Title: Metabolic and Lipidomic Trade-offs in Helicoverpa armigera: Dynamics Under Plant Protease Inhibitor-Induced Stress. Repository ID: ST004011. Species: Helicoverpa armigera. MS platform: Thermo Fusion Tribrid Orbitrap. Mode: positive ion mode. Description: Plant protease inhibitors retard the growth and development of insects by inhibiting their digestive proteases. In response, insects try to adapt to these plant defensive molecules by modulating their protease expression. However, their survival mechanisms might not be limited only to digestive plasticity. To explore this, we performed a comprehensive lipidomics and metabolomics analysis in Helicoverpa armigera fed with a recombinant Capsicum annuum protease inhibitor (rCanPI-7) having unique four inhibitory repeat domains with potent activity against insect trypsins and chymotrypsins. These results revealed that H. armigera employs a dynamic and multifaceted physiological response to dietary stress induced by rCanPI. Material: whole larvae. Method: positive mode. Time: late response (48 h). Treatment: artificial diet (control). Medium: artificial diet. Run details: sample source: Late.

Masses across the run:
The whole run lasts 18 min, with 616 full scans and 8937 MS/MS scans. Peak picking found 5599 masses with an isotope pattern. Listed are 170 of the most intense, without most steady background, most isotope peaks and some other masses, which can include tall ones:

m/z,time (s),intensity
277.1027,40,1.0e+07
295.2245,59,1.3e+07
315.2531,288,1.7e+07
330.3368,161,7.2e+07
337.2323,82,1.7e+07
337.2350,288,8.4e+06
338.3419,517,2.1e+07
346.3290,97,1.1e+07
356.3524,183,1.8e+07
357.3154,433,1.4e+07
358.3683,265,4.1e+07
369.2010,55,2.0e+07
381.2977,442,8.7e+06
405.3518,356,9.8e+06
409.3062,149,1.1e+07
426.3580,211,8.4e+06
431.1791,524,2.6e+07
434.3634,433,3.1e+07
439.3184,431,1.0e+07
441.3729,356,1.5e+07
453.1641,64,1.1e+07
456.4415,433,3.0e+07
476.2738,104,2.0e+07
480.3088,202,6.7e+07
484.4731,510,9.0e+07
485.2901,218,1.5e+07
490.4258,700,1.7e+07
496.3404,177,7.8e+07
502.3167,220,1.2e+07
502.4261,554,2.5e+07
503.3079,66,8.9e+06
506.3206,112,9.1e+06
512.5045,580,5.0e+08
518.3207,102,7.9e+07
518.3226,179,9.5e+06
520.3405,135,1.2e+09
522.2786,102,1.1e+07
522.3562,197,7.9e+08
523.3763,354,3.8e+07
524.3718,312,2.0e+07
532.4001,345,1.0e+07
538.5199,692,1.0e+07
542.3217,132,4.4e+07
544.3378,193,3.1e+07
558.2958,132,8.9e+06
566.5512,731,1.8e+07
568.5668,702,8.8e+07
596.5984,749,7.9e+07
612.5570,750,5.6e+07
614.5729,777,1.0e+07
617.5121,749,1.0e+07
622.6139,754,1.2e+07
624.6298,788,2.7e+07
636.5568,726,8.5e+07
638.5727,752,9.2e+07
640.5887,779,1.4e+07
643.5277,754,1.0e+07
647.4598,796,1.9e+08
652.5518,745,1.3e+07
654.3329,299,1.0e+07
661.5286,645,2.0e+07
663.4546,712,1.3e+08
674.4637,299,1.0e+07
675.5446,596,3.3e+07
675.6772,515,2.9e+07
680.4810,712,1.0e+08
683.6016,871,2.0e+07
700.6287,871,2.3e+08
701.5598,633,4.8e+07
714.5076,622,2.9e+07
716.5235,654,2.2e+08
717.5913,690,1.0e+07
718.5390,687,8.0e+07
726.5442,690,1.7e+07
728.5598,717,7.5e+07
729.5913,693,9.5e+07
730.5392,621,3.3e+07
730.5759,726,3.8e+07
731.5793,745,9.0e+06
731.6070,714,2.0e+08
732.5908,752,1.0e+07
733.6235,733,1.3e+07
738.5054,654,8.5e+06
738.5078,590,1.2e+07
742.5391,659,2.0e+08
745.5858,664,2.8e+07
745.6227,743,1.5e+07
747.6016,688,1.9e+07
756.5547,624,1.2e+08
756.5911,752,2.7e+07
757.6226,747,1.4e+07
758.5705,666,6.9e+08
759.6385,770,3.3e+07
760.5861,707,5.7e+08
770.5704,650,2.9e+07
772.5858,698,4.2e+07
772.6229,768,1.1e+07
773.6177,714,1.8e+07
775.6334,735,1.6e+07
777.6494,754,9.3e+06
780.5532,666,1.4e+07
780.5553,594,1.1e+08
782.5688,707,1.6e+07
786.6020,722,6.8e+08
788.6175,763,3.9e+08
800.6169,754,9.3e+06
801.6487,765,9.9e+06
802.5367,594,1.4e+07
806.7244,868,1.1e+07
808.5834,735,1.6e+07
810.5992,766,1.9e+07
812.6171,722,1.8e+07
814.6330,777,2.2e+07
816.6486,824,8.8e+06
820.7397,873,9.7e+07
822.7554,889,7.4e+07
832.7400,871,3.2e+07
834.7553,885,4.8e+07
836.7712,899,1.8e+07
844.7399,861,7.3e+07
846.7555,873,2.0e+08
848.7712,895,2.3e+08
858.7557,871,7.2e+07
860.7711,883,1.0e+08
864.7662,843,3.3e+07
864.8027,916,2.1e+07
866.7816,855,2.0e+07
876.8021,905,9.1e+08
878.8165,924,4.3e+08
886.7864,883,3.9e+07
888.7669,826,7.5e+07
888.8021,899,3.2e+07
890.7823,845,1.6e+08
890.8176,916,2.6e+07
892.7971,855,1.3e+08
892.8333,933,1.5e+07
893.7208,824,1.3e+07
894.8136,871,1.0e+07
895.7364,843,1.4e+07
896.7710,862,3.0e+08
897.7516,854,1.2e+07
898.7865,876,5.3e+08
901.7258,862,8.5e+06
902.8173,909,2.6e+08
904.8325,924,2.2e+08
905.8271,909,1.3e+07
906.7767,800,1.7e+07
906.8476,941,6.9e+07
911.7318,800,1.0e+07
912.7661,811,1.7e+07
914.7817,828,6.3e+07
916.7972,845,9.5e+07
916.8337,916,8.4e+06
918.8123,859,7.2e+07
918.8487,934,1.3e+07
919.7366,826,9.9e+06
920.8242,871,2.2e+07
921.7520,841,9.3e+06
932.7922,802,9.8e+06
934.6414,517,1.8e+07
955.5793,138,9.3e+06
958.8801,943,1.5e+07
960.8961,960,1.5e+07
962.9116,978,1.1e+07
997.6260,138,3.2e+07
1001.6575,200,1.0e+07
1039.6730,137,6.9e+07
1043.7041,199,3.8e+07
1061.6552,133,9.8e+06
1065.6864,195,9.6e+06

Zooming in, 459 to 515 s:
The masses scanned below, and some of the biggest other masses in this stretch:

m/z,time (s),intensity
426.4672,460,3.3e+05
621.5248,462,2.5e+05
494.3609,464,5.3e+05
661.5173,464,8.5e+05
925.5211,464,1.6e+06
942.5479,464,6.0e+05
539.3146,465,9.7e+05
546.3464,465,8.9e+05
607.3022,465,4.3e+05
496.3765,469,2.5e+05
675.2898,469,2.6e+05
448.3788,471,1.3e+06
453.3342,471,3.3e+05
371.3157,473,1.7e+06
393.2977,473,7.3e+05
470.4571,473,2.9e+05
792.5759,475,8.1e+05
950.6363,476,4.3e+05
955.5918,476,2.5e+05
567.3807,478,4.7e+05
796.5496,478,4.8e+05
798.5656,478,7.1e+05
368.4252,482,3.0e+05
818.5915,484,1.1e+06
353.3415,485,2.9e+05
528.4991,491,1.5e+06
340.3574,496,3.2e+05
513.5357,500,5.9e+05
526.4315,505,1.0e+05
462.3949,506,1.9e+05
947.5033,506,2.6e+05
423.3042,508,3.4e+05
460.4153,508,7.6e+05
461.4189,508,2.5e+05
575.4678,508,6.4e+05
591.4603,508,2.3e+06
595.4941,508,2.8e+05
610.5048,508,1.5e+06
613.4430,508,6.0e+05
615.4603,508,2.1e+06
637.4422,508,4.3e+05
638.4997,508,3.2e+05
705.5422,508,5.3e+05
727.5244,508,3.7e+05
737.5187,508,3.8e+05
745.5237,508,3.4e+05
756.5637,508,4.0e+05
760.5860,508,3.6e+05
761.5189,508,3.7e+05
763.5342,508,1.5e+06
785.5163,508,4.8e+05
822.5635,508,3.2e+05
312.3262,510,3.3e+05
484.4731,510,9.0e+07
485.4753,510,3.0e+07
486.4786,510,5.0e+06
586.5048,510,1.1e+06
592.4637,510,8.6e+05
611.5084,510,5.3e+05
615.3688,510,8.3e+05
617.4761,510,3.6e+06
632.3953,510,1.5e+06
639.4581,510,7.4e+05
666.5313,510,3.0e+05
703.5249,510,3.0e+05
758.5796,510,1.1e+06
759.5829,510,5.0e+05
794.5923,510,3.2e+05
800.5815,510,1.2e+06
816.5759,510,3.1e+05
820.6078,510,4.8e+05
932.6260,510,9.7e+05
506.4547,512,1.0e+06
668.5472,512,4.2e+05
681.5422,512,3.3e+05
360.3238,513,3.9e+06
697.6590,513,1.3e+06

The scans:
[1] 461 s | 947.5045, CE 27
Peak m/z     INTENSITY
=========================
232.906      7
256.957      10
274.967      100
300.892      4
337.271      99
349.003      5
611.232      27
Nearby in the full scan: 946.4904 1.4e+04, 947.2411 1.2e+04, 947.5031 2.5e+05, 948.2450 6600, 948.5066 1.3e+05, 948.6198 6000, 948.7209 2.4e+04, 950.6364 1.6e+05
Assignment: Tentatively CCCCCC=CCC=CCCCCCCCC(=O)OCC(O)COP(=O)(O)OCC(O)COP(=O)(O)OCC(O)COC(=O)CCCCCCCC=CCC=CCCCCC or a related isomer (C45H82O15P2, [M+Na]+).
Annotated peaks:
- 256.957 = C3H8NaO8P2+
- 274.967 = C3H10NaO9P2+
- 337.271 = C21H37O3+
- 611.232 = C24H46NaO12P2+

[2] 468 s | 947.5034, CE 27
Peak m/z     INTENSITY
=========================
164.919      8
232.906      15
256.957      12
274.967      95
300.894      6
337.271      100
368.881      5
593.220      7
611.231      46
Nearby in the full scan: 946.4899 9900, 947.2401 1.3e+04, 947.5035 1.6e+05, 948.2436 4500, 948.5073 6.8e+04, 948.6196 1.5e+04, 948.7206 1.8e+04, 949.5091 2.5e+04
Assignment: Tentatively CCCCCC=CCC=CCCCCCCCC(=O)OCC(O)COP(=O)(O)OCC(O)COP(=O)(O)OCC(O)COC(=O)CCCCCCCC=CCC=CCCCCC or a related isomer (C45H82O15P2, [M+Na]+).
Annotated peaks:
- 256.957 = C3H8NaO8P2+
- 274.967 = C3H10NaO9P2+
- 337.271 = C21H37O3+
- 593.220 = C24H44NaO11P2+
- 611.231 = C24H46NaO12P2+

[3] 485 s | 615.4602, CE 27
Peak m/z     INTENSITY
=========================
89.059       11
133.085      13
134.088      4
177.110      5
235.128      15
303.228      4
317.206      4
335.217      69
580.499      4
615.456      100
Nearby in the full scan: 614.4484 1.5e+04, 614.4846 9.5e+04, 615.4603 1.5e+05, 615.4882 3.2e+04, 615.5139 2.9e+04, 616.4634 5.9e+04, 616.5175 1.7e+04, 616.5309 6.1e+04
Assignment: C36H64NaO6+; most likely C36H64O6 as [M+Na]+. No structure assigned. Likely class: Fatty Acyls.
Annotated peaks:
- 235.128 = C12H20NaO3+
- 303.228 = C18H32NaO2+
- 317.206 = C18H30NaO3+
- 335.217 = C18H32NaO4+
- 615.456 = precursor

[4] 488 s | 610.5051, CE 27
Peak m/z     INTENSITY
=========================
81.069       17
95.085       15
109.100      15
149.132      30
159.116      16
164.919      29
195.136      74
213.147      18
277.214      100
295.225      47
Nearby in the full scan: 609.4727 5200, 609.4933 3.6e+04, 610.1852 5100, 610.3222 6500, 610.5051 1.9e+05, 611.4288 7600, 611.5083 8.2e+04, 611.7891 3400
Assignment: Appears at about the same time as scan 3, and together they fit one molecule, C36H64O6, as [M+Na]+ there and [M+NH4]+ here. The ion is then C36H68NO6+.
Annotated peaks:
- 81.069 = C6H9+
- 95.085 = C7H11+
- 109.100 = C8H13+
- 149.132 = C11H17+
- 159.116 = C12H15+
- 195.136 = C12H19O2+
- 213.147 = C12H21O3+
- 277.214 = C18H29O2+
- 295.225 = C18H31O3+

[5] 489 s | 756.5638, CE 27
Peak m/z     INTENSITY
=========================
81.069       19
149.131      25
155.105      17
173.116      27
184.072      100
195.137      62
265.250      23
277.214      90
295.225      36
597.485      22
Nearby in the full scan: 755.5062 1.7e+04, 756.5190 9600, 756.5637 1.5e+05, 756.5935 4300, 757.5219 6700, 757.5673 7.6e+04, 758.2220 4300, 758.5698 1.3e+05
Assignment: Small ions: 149.131 C11H17+, 81.069 C6H9+. No confident formula. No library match.

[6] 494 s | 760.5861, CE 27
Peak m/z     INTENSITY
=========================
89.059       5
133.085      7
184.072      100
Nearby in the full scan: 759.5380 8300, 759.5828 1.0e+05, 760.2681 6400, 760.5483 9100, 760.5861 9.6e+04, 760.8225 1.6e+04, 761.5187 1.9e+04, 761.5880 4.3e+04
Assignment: Level 3: PC 34:1 | C42H82NO8P | [M+H]+.
Annotated peaks:
- 184.072 = C5H15NO4P+

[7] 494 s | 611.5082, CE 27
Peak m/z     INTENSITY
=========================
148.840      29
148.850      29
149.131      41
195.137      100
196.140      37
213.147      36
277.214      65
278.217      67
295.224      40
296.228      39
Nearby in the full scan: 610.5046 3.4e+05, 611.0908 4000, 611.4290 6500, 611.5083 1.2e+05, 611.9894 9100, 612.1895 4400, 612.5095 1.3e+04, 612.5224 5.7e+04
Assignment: C36H68NO6+; most likely C36H64O6 as [M+NH4]+. No structure assigned. The selected precursor is its M+1 isotope peak.

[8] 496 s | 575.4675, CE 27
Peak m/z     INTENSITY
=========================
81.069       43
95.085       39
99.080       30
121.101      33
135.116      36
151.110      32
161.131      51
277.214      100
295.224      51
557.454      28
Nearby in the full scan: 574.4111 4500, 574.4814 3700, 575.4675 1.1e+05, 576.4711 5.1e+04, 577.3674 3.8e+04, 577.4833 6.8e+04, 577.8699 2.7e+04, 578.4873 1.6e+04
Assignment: Tentative composition C36H63O5+. A better scan would help confirm this.
Annotated peaks:
- 81.069 = C6H9+
- 95.085 = C7H11+
- 99.080 = C6H11O+
- 121.101 = C9H13+
- 135.116 = C10H15+
- 151.110 = C10H15O+
- 161.131 = C12H17+
- 277.214 = C18H29O2+
- 295.224 = C18H31O3+
- 557.454 = C36H61O4+ loss of H2O

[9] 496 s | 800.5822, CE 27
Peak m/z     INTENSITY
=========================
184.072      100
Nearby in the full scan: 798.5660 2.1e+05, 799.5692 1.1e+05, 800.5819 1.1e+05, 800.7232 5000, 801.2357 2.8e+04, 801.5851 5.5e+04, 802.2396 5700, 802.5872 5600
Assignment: Tentative composition C44H83NO9P+. Likely class: Glycerophospholipids.
Annotated peaks:
- 184.072 = C5H15NO4P+

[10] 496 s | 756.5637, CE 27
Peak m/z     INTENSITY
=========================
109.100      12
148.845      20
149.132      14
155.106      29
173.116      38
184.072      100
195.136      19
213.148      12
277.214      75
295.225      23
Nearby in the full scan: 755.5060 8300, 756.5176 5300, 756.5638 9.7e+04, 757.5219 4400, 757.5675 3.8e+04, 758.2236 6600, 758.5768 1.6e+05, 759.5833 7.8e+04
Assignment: Small ions: 155.106 C9H15O2+, 149.132 C11H17+, 109.100 C8H13+. No confident formula. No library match.

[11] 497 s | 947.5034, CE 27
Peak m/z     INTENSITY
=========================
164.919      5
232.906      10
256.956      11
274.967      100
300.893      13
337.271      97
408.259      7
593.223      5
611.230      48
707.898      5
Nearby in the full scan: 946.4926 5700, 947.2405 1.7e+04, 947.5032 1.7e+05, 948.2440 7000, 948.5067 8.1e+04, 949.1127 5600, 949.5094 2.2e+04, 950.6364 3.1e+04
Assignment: Tentatively CCCCCC=CCC=CCCCCCCCC(=O)OCC(O)COP(=O)(O)OCC(O)COP(=O)(O)OCC(O)COC(=O)CCCCCCCC=CCC=CCCCCC or a related isomer (C45H82O15P2, [M+Na]+).
Annotated peaks:
- 256.956 = C3H8NaO8P2+
- 274.967 = C3H10NaO9P2+
- 337.271 = C21H37O3+
- 611.230 = C24H46NaO12P2+

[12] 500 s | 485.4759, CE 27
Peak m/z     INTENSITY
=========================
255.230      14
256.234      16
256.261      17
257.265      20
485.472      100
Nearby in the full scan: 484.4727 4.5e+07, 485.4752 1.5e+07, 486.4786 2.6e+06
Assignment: Ion formula C30H62NO3+; adduct and structure open. The selected precursor is its M+1 isotope peak.

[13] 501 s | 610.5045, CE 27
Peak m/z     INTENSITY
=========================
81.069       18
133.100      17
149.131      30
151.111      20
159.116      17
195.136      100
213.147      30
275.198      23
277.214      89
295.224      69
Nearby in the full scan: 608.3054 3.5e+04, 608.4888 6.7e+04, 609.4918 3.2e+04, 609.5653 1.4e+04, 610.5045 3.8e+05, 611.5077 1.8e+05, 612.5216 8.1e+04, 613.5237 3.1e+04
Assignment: This mass peaks at the same time as that of scan 3, and together they fit one molecule, C36H64O6, as [M+Na]+ there and [M+NH4]+ here. The ion is then C36H68NO6+.
Annotated peaks:
- 81.069 = C6H9+
- 133.100 = C10H13+
- 149.131 = C11H17+
- 151.111 = C10H15O+
- 159.116 = C12H15+
- 195.136 = C12H19O2+
- 213.147 = C12H21O3+
- 275.198 = C18H27O2+
- 277.214 = C18H29O2+
- 295.224 = C18H31O3+

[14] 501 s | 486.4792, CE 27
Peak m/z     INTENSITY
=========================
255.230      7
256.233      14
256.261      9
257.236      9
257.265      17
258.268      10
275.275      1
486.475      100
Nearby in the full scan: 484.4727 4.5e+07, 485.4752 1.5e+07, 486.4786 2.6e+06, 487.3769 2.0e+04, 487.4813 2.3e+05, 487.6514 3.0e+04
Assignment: Tentative composition C30H62NO3+. The selected precursor is its M+2 isotope peak.

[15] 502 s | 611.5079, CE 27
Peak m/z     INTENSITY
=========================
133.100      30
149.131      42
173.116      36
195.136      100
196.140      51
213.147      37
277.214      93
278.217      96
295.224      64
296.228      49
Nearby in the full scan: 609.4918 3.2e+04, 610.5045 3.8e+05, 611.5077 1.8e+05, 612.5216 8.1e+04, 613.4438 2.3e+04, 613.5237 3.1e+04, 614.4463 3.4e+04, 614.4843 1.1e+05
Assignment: C36H68NO6+; most likely C36H64O6 as [M+NH4]+. No structure assigned. The selected precursor is its M+1 isotope peak.

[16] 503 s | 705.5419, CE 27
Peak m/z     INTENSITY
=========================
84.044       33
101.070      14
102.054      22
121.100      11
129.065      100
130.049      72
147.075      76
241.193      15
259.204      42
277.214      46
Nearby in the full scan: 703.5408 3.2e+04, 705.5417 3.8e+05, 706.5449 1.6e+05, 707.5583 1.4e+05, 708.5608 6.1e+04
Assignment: Small ions: 147.075 C5H11N2O3+, 130.049 C5H8NO3+, 129.065 C5H9N2O2+, 121.100 C9H13+, 102.054 C4H8NO2+, 101.070 C4H9N2O+, 84.044 C4H6NO+. No confident formula. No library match.

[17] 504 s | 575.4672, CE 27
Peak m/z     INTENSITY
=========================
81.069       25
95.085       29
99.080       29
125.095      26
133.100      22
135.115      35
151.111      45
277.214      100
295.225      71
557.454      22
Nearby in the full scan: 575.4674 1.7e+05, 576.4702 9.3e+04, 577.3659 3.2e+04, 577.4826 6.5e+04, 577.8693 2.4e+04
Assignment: Tentative composition C36H63O5+. A better scan would help confirm this.
Annotated peaks:
- 81.069 = C6H9+
- 95.085 = C7H11+
- 99.080 = C6H11O+
- 125.095 = C8H13O+
- 133.100 = C10H13+
- 135.115 = C10H15+
- 151.111 = C10H15O+
- 277.214 = C18H29O2+
- 295.225 = C18H31O3+
- 557.454 = C36H61O4+ loss of H2O

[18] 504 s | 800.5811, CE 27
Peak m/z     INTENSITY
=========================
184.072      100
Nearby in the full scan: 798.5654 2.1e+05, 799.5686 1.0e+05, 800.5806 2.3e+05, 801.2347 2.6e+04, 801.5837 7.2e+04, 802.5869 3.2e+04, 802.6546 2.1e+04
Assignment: Tentative composition C44H83NO9P+. Likely class: Glycerophospholipids.
Annotated peaks:
- 184.072 = C5H15NO4P+

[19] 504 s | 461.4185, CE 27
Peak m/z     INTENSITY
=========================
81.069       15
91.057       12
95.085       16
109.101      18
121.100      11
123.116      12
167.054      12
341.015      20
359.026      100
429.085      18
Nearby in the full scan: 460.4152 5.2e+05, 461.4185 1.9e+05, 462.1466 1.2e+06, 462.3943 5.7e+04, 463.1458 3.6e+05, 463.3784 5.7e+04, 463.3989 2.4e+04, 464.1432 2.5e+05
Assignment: Ion formula C30H54NO2+; adduct and structure open. The selected precursor is its M+1 isotope peak.

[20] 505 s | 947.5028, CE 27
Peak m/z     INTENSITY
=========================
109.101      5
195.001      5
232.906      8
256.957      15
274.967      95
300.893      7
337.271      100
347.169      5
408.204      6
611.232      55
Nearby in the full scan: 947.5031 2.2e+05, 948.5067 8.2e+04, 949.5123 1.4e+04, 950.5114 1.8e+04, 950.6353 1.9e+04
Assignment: Tentatively CCCCCC=CCC=CCCCCCCCC(=O)OCC(O)COP(=O)(O)OCC(O)COP(=O)(O)OCC(O)COC(=O)CCCCCCCC=CCC=CCCCCC or a related isomer (C45H82O15P2, [M+Na]+).
Annotated peaks:
- 109.101 = C8H13+
- 256.957 = C3H8NaO8P2+
- 274.967 = C3H10NaO9P2+
- 337.271 = C21H37O3+
- 347.169 = C16H27O8+

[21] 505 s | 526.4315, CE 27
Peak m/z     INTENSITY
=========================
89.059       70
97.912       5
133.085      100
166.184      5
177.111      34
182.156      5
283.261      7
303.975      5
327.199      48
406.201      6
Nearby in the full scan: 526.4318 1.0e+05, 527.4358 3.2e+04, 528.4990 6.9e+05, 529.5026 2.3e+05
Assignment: C27H60NO8+; most likely C27H56O8 as [M+NH4]+. No structure assigned. Likely class: Organooxygen compounds.
Candidates for C27H56O8 [M+NH4]+, with the chance of each:
- CCCCCCCCCCCCCOCCOCCOCCOCCOCCOCCOCCO, p=0.19
- CCCCCCCCCCCC(C)OCCOCCOCCOCCOCCOCCOCCO (in silico), p=0.10
- not listed, p=0.71
Annotated peaks:
- 283.261 = C18H35O2+
- 327.199 = C14H31O8+

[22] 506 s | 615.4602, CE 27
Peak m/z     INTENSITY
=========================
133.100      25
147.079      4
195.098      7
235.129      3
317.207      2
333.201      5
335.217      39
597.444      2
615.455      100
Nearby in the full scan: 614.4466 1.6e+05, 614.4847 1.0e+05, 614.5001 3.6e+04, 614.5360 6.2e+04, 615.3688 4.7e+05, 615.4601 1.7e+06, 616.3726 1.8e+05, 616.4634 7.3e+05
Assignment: C36H64NaO6+; most likely C36H64O6 as [M+Na]+. No structure assigned. Likely class: Fatty Acyls.
Candidates for C36H64O6 [M+Na]+, with the chance of each:
- CCCCCCCCC=CCCCCCCC(OC(=O)CCCCCCCC=CCCCCCCCC(=O)O)C(=O)O, p=0.07
- 12-(12-hydroxy-2-oxooctadec-9-enoyl)oxyoctadec-9-enoic acid, CCCCCCC(O)CC=CCCCCCCC(=O)C(=O)OC(CC=CCCCCCCCC(=O)O)CCCCCC, p=0.04
- not listed, p=0.89
Annotated peaks:
- 133.100 = C10H13+
- 147.079 = C10H11O+
- 195.098 = C9H16NaO3+
- 235.129 = C12H20NaO3+
- 317.207 = C18H30NaO3+
- 333.201 = C18H30NaO4+
- 335.217 = C18H32NaO4+
- 597.444 = C36H62NaO5+ loss of H2O
- 615.455 = precursor

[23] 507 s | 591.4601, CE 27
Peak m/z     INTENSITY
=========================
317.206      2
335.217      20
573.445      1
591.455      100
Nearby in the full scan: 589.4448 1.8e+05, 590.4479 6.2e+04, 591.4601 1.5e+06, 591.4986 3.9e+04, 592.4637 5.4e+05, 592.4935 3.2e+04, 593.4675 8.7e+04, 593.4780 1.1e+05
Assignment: C34H64NaO6+; most likely C34H64O6 as [M+Na]+. No structure assigned. Likely class: Fatty Acyls. This ion alone may not settle the call.
Annotated peaks:
- 317.206 = C18H30NaO3+
- 335.217 = C18H32NaO4+
- 573.445 = C34H62NaO5+ loss of H2O
- 591.455 = precursor

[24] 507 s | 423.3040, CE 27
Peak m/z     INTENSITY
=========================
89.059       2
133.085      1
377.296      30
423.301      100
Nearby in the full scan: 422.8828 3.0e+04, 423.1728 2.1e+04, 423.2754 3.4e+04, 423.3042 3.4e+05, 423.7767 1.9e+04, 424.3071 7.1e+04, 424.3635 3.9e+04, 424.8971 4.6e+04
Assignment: Neutral losses: CH2O2 to 377.296. Small ions: 89.059 C4H9O2+. Candidate ion formulas, none certain: C24H43N2O2S+, score 0.37. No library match.

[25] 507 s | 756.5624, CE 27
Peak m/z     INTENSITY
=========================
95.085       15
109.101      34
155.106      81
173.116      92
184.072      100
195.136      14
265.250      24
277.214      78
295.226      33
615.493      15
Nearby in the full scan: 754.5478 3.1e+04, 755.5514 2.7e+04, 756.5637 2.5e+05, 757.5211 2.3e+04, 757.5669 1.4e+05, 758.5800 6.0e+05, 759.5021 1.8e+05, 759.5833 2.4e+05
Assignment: Small ions: 173.116 C9H17O3+, 155.106 C9H15O2+, 109.101 C8H13+, 95.085 C7H11+. No confident formula. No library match.

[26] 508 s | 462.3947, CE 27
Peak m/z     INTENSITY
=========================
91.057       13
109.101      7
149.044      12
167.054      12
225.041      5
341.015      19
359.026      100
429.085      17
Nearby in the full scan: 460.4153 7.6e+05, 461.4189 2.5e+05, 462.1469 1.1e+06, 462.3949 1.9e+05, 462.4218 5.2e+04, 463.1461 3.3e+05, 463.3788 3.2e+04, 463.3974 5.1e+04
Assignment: Likely siloxane background ion. The spectrum may be mixed.

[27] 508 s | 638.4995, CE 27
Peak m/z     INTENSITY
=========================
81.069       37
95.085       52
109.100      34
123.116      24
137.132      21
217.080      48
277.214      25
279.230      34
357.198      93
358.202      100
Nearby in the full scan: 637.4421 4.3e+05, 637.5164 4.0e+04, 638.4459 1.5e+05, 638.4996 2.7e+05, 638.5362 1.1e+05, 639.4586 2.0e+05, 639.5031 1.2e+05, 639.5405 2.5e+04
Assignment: Small ions: 137.132 C10H17+, 123.116 C9H15+, 109.100 C8H13+, 95.085 C7H11+, 81.069 C6H9+. No confident formula. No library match.

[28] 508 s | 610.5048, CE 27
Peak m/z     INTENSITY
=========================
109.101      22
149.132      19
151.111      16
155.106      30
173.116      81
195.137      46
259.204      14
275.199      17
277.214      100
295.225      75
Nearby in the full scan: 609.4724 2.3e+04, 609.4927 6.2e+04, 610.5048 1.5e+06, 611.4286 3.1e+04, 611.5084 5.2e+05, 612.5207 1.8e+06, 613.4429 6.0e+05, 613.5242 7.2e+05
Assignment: This mass peaks at the same time as that of scan 3, and the two masses fit one molecule, C36H64O6, as [M+Na]+ there and [M+NH4]+ here. That would make the ion C36H68NO6+.
Annotated peaks:
- 109.101 = C8H13+
- 149.132 = C11H17+
- 151.111 = C10H15O+
- 155.106 = C9H15O2+
- 173.116 = C9H17O3+
- 195.137 = C12H19O2+
- 259.204 = C18H27O+
- 275.199 = C18H27O2+
- 277.214 = C18H29O2+
- 295.225 = C18H31O3+

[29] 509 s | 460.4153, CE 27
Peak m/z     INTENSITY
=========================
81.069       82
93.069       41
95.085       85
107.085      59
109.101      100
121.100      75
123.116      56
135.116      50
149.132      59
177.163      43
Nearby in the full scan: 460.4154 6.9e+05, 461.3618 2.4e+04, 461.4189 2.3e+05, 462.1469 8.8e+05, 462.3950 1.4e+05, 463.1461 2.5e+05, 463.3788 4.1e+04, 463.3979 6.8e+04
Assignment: C30H54NO2+; most likely C30H50O2 as [M+NH4]+. No structure assigned. Likely class: Prenol lipids.
Candidates for C30H50O2 [M+NH4]+, with the chance of each:
- diepoxysqualene, CC(=CCCC=C(C)CCC=C(C)CCC1OC1(C)C)CCC=C(C)CCC1OC1(C)C, p=0.20
- CC(=CCCC=C(C)CCC1OC1(C)C)CCC=C(C)CCC=C(C)CCC1OC1(C)C, p=0.03
- not listed, p=0.77
Annotated peaks:
- 81.069 = C6H9+
- 93.069 = C7H9+
- 95.085 = C7H11+
- 107.085 = C8H11+
- 109.101 = C8H13+
- 121.100 = C9H13+
- 123.116 = C9H15+
- 135.116 = C10H15+
- 149.132 = C11H17+
- 177.163 = C13H21+

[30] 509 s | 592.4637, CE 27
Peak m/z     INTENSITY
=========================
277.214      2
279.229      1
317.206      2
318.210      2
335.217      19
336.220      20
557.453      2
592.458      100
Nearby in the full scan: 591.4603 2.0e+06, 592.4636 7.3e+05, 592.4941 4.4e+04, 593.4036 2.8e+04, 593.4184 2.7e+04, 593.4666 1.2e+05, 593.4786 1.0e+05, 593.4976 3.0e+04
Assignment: Ion formula C34H64NaO6+; adduct and structure open. The selected precursor is its M+1 isotope peak.

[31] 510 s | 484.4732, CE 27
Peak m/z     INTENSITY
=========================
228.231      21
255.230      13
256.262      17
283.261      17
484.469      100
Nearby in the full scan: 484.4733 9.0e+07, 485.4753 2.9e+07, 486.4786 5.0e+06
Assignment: Tentative composition C30H62NO3+.
Annotated peaks:
- 228.231 = C14H30NO+
- 255.230 = C16H31O2+
- 256.262 = C16H34NO+
- 283.261 = C18H35O2+
- 484.469 = precursor

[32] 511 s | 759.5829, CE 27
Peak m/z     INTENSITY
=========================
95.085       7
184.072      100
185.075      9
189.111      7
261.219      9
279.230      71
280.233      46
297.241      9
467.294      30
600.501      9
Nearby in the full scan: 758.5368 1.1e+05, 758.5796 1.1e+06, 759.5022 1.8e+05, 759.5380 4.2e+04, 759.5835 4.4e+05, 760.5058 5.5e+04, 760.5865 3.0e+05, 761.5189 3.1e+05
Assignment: Small ions: 95.085 C7H11+. No confident formula. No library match.

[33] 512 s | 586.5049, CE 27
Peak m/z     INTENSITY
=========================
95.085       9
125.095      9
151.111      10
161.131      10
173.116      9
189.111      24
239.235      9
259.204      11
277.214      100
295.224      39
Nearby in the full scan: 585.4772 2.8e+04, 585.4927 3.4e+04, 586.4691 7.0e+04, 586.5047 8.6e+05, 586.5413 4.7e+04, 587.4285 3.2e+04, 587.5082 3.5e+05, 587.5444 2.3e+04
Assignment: Comes out with scan 23, and the two masses fit one molecule, C34H64O6, as [M+Na]+ there and [M+NH4]+ here. The ion is then C34H68NO6+.
Annotated peaks:
- 95.085 = C7H11+
- 125.095 = C8H13O+
- 151.111 = C10H15O+
- 161.131 = C12H17+
- 173.116 = C9H17O3+
- 189.111 = C9H17O4+
- 239.235 = C16H31O+
- 259.204 = C18H27O+
- 277.214 = C18H29O2+
- 295.224 = C18H31O3+

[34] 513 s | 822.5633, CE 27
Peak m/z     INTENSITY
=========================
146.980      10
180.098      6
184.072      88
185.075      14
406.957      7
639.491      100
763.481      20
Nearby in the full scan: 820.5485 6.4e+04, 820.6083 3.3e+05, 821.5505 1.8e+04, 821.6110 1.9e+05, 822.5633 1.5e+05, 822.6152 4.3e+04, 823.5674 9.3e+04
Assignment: Likely the lipid PC 36:3;O (C44H82NO9P, [M+Na]+). This ion alone may not settle the call.
Annotated peaks:
- 146.980 = C2H5NaO4P+
- 180.098 = C8H15NNaO2+
- 763.481 = C41H73NaO9P+ loss of C3H9N

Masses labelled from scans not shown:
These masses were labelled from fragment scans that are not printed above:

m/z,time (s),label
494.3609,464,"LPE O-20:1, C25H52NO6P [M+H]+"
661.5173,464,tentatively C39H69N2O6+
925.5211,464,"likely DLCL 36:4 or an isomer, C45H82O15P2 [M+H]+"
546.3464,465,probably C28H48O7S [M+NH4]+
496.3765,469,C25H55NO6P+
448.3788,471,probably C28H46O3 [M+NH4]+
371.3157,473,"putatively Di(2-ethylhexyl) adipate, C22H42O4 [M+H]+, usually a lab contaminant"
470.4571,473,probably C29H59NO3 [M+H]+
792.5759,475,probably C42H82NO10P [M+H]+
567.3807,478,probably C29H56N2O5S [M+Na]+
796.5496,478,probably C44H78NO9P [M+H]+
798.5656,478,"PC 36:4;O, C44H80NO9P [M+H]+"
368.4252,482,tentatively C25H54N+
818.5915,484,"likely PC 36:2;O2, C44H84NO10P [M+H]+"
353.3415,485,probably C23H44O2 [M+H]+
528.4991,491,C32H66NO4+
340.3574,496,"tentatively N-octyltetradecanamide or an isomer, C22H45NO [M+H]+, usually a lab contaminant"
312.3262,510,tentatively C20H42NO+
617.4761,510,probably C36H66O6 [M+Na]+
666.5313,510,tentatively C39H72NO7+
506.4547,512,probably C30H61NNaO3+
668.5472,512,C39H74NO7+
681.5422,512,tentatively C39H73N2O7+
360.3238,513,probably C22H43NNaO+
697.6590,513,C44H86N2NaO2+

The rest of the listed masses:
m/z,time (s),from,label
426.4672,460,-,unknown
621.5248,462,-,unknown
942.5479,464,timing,probably [M+NH4]+ of the molecule that gives 925.5211 (likely DLCL 36:4 or an isomer)
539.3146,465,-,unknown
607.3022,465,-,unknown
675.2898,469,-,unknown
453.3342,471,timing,probably [M+Na]+ of the molecule that gives 448.3788 (C28H46O3)
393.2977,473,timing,"probably [M+Na]+ of the molecule that gives 371.3157 (putatively Di(2-ethylhexyl) adipate), usually a lab contaminant"
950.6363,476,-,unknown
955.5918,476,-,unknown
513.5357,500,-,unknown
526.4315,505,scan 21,probably C27H56O8 [M+NH4]+
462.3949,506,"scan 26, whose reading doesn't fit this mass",unknown
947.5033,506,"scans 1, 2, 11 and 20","tentatively CCCCCC=CCC=CCCCCCCCC(=O)OCC(O)COP(=O)(O)OCC(O)COP(=O)(O)OCC(O)COC(=O)CCCCCCCC=CCC=CCCCCC or an isomer, C45H82O15P2 [M+Na]+"
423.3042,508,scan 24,unknown
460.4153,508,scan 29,probably C30H50O2 [M+NH4]+
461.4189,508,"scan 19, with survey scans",probably an isotope peak of 460.4153
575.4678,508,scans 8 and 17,tentatively C36H63O5+
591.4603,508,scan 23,probably C34H64O6 [M+Na]+
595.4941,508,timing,probably [M+H]+ of the molecule that gives 617.4761 (C36H66O6)
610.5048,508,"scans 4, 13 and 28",probably C36H64O6 [M+NH4]+
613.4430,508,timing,probably [M+2Na-H]+ of the molecule that gives 591.4603 (C34H64O6)
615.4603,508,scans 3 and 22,probably C36H64O6 [M+Na]+
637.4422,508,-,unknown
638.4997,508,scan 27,unknown
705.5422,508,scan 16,unknown
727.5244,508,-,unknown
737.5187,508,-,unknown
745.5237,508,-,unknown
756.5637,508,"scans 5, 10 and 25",unknown
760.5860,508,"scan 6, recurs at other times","PC 34:1, C42H82NO8P [M+H]+ (perhaps background, or a peak's tail)"
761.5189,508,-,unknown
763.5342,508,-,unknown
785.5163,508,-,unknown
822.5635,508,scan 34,"likely PC 36:3;O, C44H82NO9P [M+Na]+"
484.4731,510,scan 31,tentatively C30H62NO3+
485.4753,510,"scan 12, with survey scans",probably an isotope peak of 484.4731
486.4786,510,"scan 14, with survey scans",probably an isotope peak of 484.4731
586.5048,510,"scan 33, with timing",probably [M+NH4]+ of the molecule that gives 591.4603 (C34H64O6)
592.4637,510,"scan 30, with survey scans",probably an isotope peak of 591.4603
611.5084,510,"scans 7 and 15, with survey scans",probably an isotope peak of 610.5048
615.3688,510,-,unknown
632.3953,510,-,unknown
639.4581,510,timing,probably [M+2Na-H]+ of the molecule that gives 617.4761 (C36H66O6)
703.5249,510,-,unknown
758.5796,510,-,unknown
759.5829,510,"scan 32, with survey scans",probably an isotope peak of 758.5796
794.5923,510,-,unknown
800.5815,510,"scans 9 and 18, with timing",probably [M+H]+ of the molecule that gives 822.5635 (likely PC 36:3;O)
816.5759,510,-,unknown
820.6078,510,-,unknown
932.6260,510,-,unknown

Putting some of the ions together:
- At 464 s, 2 masses probably come from one molecule, likely DLCL 36:4 or an isomer (C45H82O15P2): 925.5211 [M+H]+ and 942.5479 [M+NH4]+.
- At 471 s, 2 masses probably come from one molecule, C28H46O3: 448.3788 [M+NH4]+ and 453.3342 [M+Na]+.
- At 473 s, 2 masses probably come from one molecule, putatively Di(2-ethylhexyl) adipate (C22H42O4), usually a lab contaminant: 371.3157 [M+H]+ and 393.2977 [M+Na]+.
- At 508 s, 2 masses probably come from one molecule, likely PC 36:3;O (C44H82NO9P): 822.5635 [M+Na]+ and 800.5815 [M+H]+.
- At 508 s, 3 masses probably come from one molecule, C34H64O6: 591.4603 [M+Na]+, 586.5048 [M+NH4]+ and 613.4430 [M+2Na-H]+.
- At 510 s, 3 masses probably come from one molecule, C36H66O6: 617.4761 [M+Na]+, 595.4941 [M+H]+ and 639.4581 [M+2Na-H]+.